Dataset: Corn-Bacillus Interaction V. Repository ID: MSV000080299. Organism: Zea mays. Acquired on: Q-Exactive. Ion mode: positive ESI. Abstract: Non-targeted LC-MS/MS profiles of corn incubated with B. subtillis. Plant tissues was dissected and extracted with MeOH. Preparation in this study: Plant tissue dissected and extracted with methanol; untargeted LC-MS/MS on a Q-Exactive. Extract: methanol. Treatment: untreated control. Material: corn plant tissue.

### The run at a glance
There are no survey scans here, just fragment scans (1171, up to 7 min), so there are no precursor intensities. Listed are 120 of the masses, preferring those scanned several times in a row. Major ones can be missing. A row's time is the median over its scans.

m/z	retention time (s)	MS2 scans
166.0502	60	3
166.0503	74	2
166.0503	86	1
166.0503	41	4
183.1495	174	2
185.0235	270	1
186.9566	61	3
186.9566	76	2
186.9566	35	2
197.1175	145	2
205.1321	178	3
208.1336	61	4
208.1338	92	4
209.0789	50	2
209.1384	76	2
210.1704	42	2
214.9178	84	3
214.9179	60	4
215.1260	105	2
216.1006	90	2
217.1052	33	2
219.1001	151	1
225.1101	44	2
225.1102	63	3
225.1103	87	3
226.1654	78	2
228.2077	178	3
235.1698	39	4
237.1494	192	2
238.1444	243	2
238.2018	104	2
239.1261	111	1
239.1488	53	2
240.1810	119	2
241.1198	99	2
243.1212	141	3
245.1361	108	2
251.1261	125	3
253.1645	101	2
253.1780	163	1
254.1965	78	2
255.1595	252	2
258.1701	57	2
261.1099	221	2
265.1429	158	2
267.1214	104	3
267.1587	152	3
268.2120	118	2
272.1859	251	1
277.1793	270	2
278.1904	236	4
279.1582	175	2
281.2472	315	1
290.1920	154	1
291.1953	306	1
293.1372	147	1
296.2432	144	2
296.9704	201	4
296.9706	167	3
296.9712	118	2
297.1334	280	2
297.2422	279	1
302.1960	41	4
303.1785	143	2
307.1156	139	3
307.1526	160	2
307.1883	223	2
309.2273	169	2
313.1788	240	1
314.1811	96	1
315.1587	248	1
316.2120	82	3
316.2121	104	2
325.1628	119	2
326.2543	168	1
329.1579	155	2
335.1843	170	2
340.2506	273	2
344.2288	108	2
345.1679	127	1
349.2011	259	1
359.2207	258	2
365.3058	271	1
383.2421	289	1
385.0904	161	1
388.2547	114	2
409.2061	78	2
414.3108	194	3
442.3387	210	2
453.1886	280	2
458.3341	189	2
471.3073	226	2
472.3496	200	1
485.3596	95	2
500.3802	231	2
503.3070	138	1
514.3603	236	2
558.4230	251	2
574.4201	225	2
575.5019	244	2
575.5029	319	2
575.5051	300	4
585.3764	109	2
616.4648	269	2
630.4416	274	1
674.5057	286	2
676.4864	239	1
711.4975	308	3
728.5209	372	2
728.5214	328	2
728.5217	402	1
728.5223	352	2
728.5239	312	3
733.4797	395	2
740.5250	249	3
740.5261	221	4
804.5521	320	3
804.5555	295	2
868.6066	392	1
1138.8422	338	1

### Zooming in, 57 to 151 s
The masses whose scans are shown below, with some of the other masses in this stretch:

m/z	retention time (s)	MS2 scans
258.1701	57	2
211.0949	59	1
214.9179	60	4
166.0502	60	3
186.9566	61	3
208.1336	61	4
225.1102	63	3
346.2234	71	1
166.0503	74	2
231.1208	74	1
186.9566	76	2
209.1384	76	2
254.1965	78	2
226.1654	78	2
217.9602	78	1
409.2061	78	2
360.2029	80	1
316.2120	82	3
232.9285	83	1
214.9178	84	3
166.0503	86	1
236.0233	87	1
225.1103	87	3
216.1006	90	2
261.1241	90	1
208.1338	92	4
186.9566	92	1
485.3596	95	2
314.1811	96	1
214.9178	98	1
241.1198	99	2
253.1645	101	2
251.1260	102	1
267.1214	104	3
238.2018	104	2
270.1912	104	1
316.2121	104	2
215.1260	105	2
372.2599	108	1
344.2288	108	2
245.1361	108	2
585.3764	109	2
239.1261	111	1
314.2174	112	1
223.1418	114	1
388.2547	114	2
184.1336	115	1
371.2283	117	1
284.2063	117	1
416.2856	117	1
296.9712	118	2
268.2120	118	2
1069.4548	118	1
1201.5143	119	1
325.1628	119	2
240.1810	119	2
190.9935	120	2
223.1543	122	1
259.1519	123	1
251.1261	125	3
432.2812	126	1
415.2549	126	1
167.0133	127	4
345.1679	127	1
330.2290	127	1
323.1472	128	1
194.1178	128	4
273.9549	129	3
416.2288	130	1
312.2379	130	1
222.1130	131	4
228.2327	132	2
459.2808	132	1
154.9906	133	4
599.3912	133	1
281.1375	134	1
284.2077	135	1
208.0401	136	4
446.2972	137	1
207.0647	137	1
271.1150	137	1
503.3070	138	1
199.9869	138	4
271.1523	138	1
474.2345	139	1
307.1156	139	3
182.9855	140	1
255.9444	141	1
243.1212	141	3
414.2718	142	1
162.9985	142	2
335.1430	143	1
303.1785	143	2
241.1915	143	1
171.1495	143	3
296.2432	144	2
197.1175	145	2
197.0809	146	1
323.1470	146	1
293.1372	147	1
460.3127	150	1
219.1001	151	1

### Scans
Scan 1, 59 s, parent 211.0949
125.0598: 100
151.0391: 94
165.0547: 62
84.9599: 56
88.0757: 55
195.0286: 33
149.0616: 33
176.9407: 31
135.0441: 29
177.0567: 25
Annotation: By mass alone: 125.0598 C7H9O2+, 88.0757 C4H10NO+. No confident formula. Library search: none.

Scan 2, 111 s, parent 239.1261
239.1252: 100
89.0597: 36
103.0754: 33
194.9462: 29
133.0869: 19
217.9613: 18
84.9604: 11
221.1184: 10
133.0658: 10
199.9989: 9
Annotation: Best ion formula, uncertain: C11H20NaO4+.
Peak assignments: 239.1252 precursor; 133.0869 C6H13O3+; 133.0658 C9H9O+; 103.0754 C5H11O2+; 89.0597 C4H9O2+
Possible structures for C11H20O4 [M+Na]+ (probability): azelaic acid monoethyl ester, CCOC(=O)CCCCCCCC(=O)O 14%; not listed 86%

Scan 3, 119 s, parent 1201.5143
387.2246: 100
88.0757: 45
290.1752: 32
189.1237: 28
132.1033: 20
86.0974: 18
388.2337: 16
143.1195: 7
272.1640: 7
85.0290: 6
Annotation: By mass alone: 88.0757 C4H10NO+, 85.0290 C4H5O2+. No confident formula. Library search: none.

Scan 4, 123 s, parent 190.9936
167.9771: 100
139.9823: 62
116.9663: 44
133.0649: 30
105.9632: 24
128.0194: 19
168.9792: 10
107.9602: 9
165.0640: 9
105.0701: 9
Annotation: Likely inorganic or metal-containing ion.

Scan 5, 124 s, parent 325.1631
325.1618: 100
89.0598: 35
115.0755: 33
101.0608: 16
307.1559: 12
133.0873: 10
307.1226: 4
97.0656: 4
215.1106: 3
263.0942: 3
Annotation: Best ion formula, uncertain: C15H26NaO6+.
Peak assignments: 325.1618 precursor; 115.0755 C6H11O2+; 101.0608 C5H9O2+; 97.0656 C6H9O+; 89.0598 C4H9O2+

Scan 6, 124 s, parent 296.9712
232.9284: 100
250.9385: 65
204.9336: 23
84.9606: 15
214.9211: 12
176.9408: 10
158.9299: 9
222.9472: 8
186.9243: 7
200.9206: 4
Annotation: Likely inorganic or metal-containing ion.

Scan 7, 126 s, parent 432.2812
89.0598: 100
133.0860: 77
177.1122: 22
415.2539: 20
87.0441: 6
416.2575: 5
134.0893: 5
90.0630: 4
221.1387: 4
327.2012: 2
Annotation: Likely Nonaethylene glycol, OCCOCCOCCOCCOCCOCCOCCOCCOCCO (C18H38O10, [M+NH4]+). Class: Organooxygen compounds.
Peak assignments: 415.2539 C18H39O10+ loss of NH3; 221.1387 C10H21O5+; 177.1122 C8H17O4+; 133.0860 C6H13O3+; 89.0598 C4H9O2+; 87.0441 C4H7O2+
Possible structures for C18H38O10 [M+NH4]+ (probability): Nonaethylene glycol, OCCOCCOCCOCCOCCOCCOCCOCCOCCO 88%; not listed 12%

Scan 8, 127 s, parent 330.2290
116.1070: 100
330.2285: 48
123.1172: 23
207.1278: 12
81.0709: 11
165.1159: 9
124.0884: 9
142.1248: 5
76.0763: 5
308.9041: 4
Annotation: Likely formula C17H31NO5 ([M+H]+, ion C17H32NO5+). This scan alone may not settle the call.
Peak assignments: 330.2285 precursor; 123.1172 C9H15+; 116.1070 C6H14NO+; 81.0709 C6H9+; 76.0763 C3H10NO+

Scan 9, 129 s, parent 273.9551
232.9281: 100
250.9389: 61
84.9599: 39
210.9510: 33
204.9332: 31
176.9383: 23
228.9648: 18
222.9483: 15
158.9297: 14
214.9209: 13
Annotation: Likely inorganic or metal-containing ion.

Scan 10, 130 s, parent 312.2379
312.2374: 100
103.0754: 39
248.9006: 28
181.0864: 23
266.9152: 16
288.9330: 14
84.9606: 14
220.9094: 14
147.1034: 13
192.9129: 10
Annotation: Best ion formula, uncertain: C14H34NO6+. This spectrum alone may not be enough to confirm it.

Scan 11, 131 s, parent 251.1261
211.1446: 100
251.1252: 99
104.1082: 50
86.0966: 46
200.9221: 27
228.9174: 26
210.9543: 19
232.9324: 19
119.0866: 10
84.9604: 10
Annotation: By mass alone: 86.0966 C5H12N+. Often a marker: 86.0966 (leucine or isoleucine immonium); isomers are possible. No confident formula. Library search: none.

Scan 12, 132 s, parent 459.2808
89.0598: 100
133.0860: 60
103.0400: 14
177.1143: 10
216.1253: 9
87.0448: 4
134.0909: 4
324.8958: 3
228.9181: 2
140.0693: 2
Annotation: Likely decaethylene glycol, OCCOCCOCCOCCOCCOCCOCCOCCOCCOCCO (C20H42O11, [M+H]+). Class: Organooxygen compounds.
Peak assignments: 133.0860 C6H13O3+; 103.0400 C4H7O3+; 89.0598 C4H9O2+; 87.0448 C4H7O2+
Possible structures for C20H42O11 [M+H]+ (probability): decaethylene glycol, OCCOCCOCCOCCOCCOCCOCCOCCOCCOCCO 89%; not listed 11%

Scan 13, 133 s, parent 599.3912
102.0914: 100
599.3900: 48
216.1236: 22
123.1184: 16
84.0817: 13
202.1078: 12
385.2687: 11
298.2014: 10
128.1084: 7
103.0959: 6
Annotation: By mass alone: 102.0914 C5H12NO+. Candidate ion formulas, none certain: C31H55N2O9+ 0.14. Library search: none.

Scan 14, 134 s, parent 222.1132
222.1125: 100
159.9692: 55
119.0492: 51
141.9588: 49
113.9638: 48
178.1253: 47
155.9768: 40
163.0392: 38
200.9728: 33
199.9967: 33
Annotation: Composition C12H16NO3+; not identified further. This scan alone may not settle the call. Much of the strong signal is not assigned to this ion.

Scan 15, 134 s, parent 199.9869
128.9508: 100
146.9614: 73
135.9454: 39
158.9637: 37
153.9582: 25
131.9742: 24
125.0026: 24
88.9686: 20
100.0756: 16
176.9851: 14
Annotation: Likely inorganic or metal-containing ion.

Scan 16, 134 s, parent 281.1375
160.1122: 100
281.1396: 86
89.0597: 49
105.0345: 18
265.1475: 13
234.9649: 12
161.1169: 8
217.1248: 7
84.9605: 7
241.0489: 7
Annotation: Best ion formula, uncertain: C15H21O5+. This scan alone may not settle the call.

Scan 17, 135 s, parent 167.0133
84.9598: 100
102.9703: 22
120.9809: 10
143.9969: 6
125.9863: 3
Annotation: Likely inorganic or metal-containing ion.

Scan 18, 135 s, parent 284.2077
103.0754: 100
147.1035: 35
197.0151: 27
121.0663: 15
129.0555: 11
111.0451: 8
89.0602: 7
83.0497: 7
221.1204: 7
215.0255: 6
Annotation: Composition C12H30NO6+; not identified further. Class: Organooxygen compounds. This scan alone may not settle the call.
Peak assignments: 129.0555 C6H9O3+; 111.0451 C6H7O2+; 103.0754 C5H11O2+; 89.0602 C4H9O2+; 83.0497 C5H7O+

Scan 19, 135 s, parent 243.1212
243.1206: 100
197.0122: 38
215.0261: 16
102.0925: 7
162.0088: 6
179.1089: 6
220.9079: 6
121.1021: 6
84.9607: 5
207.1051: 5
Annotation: No confident formula. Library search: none.

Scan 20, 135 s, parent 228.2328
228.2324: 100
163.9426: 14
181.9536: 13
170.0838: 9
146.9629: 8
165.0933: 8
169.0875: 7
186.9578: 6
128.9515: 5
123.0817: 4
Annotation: Best ion formula, uncertain: C14H30NO+.

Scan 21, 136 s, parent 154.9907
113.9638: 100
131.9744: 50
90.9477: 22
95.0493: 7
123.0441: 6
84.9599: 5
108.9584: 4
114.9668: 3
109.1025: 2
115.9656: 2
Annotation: Likely inorganic or metal-containing ion.

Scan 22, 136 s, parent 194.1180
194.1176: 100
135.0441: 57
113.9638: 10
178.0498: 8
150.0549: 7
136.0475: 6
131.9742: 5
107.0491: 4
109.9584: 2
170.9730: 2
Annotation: Likely formula C11H15NO2 ([M+H]+, ion C11H16NO2+).
Peak assignments: 194.1176 precursor; 150.0549 C8H8NO2+ loss of C3H8; 135.0441 C8H7O2+ loss of C3H9N; 107.0491 C7H7O+ loss of C4H9NO

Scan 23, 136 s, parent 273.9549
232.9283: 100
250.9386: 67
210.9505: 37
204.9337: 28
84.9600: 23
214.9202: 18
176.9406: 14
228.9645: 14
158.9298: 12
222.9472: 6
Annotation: Likely inorganic or metal-containing ion.

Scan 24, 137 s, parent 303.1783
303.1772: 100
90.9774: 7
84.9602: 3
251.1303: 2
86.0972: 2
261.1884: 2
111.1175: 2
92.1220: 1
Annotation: By mass alone: 111.1175 C8H15+, 86.0972 C5H12N+. Often a marker: 86.0972 (leucine or isoleucine immonium); isomers are possible. No confident formula. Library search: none.

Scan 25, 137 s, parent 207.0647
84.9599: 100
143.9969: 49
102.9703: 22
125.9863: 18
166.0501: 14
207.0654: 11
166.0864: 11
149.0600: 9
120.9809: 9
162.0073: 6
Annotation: Reads as calcium adduct ion (CaC5H15N2O4+).

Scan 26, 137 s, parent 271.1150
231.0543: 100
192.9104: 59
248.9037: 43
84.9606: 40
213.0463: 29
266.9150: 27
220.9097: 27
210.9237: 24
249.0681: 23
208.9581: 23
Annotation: Likely inorganic or metal-containing ion. This scan alone may not settle the call.

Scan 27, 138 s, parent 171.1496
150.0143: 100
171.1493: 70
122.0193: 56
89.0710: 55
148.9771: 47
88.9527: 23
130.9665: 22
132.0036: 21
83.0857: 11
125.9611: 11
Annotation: Best ion formula, uncertain: C9H19N2O+. Another ion of the same compound would help confirm this. Much of the strong signal is not assigned to this ion.

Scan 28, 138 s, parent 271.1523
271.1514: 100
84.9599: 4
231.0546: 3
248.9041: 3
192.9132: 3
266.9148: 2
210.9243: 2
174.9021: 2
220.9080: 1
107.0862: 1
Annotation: Likely inorganic or metal-containing ion. This scan alone may not settle the call.

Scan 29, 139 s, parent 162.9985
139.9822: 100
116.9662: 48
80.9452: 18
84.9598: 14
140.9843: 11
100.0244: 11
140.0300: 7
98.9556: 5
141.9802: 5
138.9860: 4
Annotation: Likely inorganic or metal-containing ion.

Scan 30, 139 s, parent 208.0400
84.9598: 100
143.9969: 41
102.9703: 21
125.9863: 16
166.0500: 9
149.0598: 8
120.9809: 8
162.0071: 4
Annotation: Reads as calcium adduct ion (CaC7H10N3O2+).

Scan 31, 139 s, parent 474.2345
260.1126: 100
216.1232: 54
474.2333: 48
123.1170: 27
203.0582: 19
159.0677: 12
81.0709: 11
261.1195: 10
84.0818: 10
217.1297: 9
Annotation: Best ion formula, uncertain: C22H36NO10+.
Peak assignments: 474.2333 precursor; 260.1126 C11H18NO6+; 216.1232 C10H18NO4+; 203.0582 C11H9NO3+•; 159.0677 C10H9NO+•; 123.1170 C9H15+; 84.0818 C5H10N+; 81.0709 C6H9+

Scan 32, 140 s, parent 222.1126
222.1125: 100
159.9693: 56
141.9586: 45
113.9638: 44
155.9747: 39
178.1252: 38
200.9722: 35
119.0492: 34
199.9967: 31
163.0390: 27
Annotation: Composition C12H16NO3+; not identified further. This scan alone may not settle the call. Much of the strong signal is not assigned to this ion.

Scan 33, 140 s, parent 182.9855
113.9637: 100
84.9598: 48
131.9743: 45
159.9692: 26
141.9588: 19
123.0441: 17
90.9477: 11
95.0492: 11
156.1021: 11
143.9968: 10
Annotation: Likely inorganic or metal-containing ion.

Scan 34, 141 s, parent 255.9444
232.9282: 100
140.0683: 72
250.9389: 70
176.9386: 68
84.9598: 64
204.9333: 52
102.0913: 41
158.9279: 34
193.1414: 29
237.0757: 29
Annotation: Likely inorganic or metal-containing ion.

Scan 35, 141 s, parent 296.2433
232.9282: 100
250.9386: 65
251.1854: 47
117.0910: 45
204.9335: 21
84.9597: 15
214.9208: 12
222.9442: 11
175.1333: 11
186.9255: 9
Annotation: Likely inorganic or metal-containing ion. This scan alone may not settle the call.

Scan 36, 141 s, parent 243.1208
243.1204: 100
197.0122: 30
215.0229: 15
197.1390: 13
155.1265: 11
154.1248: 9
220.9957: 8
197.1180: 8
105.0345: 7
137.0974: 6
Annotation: No confident formula. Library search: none.

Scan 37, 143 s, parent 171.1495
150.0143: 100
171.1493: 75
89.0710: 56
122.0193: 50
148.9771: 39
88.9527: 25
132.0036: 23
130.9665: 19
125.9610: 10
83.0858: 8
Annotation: Composition C9H19N2O+; not identified further. Another ion of the same compound would help confirm this. Much of the strong signal is not assigned to this ion.

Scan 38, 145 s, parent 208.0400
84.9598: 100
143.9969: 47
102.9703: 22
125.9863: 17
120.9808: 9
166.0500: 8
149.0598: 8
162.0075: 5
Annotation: Reads as calcium adduct ion (CaC7H10N3O2+).

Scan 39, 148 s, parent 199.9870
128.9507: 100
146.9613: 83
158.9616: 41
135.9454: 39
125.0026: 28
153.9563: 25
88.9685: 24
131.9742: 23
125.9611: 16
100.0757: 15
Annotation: Likely inorganic or metal-containing ion.

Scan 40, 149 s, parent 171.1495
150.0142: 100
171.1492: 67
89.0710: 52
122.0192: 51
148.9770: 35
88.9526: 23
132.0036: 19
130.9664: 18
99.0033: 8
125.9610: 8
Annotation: Best ion formula, uncertain: C9H19N2O+. Another ion of the same compound would help confirm this. Much of the strong signal is not assigned to this ion.

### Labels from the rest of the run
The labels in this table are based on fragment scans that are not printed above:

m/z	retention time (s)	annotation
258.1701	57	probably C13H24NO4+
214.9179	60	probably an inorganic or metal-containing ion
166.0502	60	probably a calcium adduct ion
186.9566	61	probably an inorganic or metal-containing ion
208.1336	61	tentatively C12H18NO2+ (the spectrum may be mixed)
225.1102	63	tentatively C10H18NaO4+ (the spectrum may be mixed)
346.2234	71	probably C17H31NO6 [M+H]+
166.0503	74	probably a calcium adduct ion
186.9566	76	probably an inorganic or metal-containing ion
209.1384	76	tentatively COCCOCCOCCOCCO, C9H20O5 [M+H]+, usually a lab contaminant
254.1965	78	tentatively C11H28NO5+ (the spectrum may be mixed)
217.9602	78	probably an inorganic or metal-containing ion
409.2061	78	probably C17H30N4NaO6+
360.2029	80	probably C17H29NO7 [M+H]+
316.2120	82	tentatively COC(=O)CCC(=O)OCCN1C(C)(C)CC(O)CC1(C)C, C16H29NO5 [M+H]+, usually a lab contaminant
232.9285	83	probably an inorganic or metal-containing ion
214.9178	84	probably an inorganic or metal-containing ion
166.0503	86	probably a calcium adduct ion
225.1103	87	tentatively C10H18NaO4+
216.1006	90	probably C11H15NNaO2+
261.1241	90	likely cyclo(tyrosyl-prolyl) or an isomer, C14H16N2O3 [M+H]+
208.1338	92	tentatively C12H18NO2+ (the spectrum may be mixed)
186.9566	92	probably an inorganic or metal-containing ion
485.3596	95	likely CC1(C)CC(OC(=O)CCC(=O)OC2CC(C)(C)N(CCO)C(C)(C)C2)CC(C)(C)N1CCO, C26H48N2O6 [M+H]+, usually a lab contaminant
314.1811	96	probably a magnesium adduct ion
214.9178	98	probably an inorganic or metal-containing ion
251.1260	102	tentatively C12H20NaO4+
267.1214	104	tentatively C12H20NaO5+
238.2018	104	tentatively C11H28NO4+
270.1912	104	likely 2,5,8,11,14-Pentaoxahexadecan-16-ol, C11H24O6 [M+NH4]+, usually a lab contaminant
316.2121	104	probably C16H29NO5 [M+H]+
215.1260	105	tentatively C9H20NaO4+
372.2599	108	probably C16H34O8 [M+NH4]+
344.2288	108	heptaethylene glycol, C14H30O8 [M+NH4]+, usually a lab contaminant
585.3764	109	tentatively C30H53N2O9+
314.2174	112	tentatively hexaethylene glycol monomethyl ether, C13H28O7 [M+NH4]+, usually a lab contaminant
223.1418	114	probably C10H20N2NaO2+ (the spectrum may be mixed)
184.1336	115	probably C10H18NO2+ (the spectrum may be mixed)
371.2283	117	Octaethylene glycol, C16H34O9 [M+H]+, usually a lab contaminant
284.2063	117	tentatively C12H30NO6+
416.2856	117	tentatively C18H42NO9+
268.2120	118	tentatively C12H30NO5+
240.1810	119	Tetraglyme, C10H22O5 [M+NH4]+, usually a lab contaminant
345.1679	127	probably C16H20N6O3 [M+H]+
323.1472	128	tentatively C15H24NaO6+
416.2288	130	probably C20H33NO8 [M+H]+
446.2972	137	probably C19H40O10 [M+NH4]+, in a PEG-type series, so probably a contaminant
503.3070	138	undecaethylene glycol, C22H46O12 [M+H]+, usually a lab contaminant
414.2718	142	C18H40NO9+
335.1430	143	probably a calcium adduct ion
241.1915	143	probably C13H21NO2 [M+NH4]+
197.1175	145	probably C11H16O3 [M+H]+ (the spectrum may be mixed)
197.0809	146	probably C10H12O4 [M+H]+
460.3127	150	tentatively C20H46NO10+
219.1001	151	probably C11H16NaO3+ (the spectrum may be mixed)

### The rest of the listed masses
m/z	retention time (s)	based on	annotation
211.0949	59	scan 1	not assigned
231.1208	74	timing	probably [M+Na]+ of the molecule that gives 209.1384 (tentatively COCCOCCOCCOCCO), usually a lab contaminant
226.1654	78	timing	probably [M+NH4]+ of the molecule that gives 209.1384 (tentatively COCCOCCOCCOCCO), usually a lab contaminant
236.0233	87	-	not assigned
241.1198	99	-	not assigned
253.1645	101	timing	probably [M+H]+ of the molecule that gives 270.1912 (likely 2,5,8,11,14-Pentaoxahexadecan-16-ol), usually a lab contaminant
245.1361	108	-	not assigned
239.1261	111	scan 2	tentatively C11H20NaO4+
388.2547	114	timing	probably [M+NH4]+ of the molecule that gives 371.2283 (Octaethylene glycol), usually a lab contaminant
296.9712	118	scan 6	probably an inorganic or metal-containing ion
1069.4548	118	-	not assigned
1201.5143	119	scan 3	not assigned
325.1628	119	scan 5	tentatively C15H26NaO6+
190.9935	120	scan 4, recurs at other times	probably an inorganic or metal-containing ion (perhaps background, or a peak's tail)
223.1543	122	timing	probably [M+H]+ of the molecule that gives 240.1810 (Tetraglyme), usually a lab contaminant
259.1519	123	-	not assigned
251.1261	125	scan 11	not assigned
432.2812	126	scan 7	likely Nonaethylene glycol, C18H38O10 [M+NH4]+, usually a lab contaminant
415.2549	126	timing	probably [M+H]+ of the molecule that gives 432.2812 (likely Nonaethylene glycol), usually a lab contaminant
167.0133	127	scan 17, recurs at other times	probably an inorganic or metal-containing ion (perhaps background, or a peak's tail)
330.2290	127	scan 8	probably C17H31NO5 [M+H]+
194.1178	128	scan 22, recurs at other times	probably C11H15NO2 [M+H]+ (perhaps background, or a peak's tail)
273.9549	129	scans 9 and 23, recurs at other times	probably an inorganic or metal-containing ion (perhaps background, or a peak's tail)
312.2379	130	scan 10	tentatively C14H34NO6+
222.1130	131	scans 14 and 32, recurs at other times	probably C12H16NO3+ (the spectrum may be mixed) (perhaps background, or a peak's tail)
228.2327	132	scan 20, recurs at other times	tentatively C14H30NO+ (perhaps background, or a peak's tail)
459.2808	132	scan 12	likely decaethylene glycol, C20H42O11 [M+H]+, usually a lab contaminant
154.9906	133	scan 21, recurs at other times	probably an inorganic or metal-containing ion (perhaps background, or a peak's tail)
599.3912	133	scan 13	not assigned
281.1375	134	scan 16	tentatively C15H21O5+
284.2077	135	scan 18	probably C12H30NO6+
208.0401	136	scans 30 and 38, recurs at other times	probably a calcium adduct ion (perhaps background, or a peak's tail)
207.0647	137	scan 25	probably a calcium adduct ion
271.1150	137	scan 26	probably an inorganic or metal-containing ion
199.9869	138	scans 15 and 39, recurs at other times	probably an inorganic or metal-containing ion (perhaps background, or a peak's tail)
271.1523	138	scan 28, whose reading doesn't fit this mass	not assigned
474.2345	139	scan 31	tentatively C22H36NO10+
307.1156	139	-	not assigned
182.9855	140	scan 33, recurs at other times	probably an inorganic or metal-containing ion (perhaps background, or a peak's tail)
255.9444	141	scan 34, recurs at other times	probably an inorganic or metal-containing ion (perhaps background, or a peak's tail)
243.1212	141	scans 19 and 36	not assigned
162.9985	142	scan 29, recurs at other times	probably an inorganic or metal-containing ion (perhaps background, or a peak's tail)
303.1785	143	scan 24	not assigned
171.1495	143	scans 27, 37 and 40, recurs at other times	tentatively C9H19N2O+ (the spectrum may be mixed) (perhaps background, or a peak's tail)
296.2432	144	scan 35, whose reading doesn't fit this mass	not assigned
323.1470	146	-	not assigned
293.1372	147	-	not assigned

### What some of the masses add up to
- At 76 s, 3 masses probably come from one molecule, tentatively COCCOCCOCCOCCO (C9H20O5), usually a lab contaminant: 209.1384 [M+H]+, 231.1208 [M+Na]+ and 226.1654 [M+NH4]+.
- At 104 s, 2 masses probably come from one molecule, likely 2,5,8,11,14-Pentaoxahexadecan-16-ol (C11H24O6), usually a lab contaminant: 270.1912 [M+NH4]+ and 253.1645 [M+H]+.
- At 117 s, 2 masses probably come from one molecule, Octaethylene glycol (C16H34O9), usually a lab contaminant: 371.2283 [M+H]+ and 388.2547 [M+NH4]+.
- At 119 s, 2 masses probably come from one molecule, Tetraglyme (C10H22O5), usually a lab contaminant: 240.1810 [M+NH4]+ and 223.1543 [M+H]+.
- At 126 s, 2 masses probably come from one molecule, likely Nonaethylene glycol (C18H38O10), usually a lab contaminant: 432.2812 [M+NH4]+ and 415.2549 [M+H]+.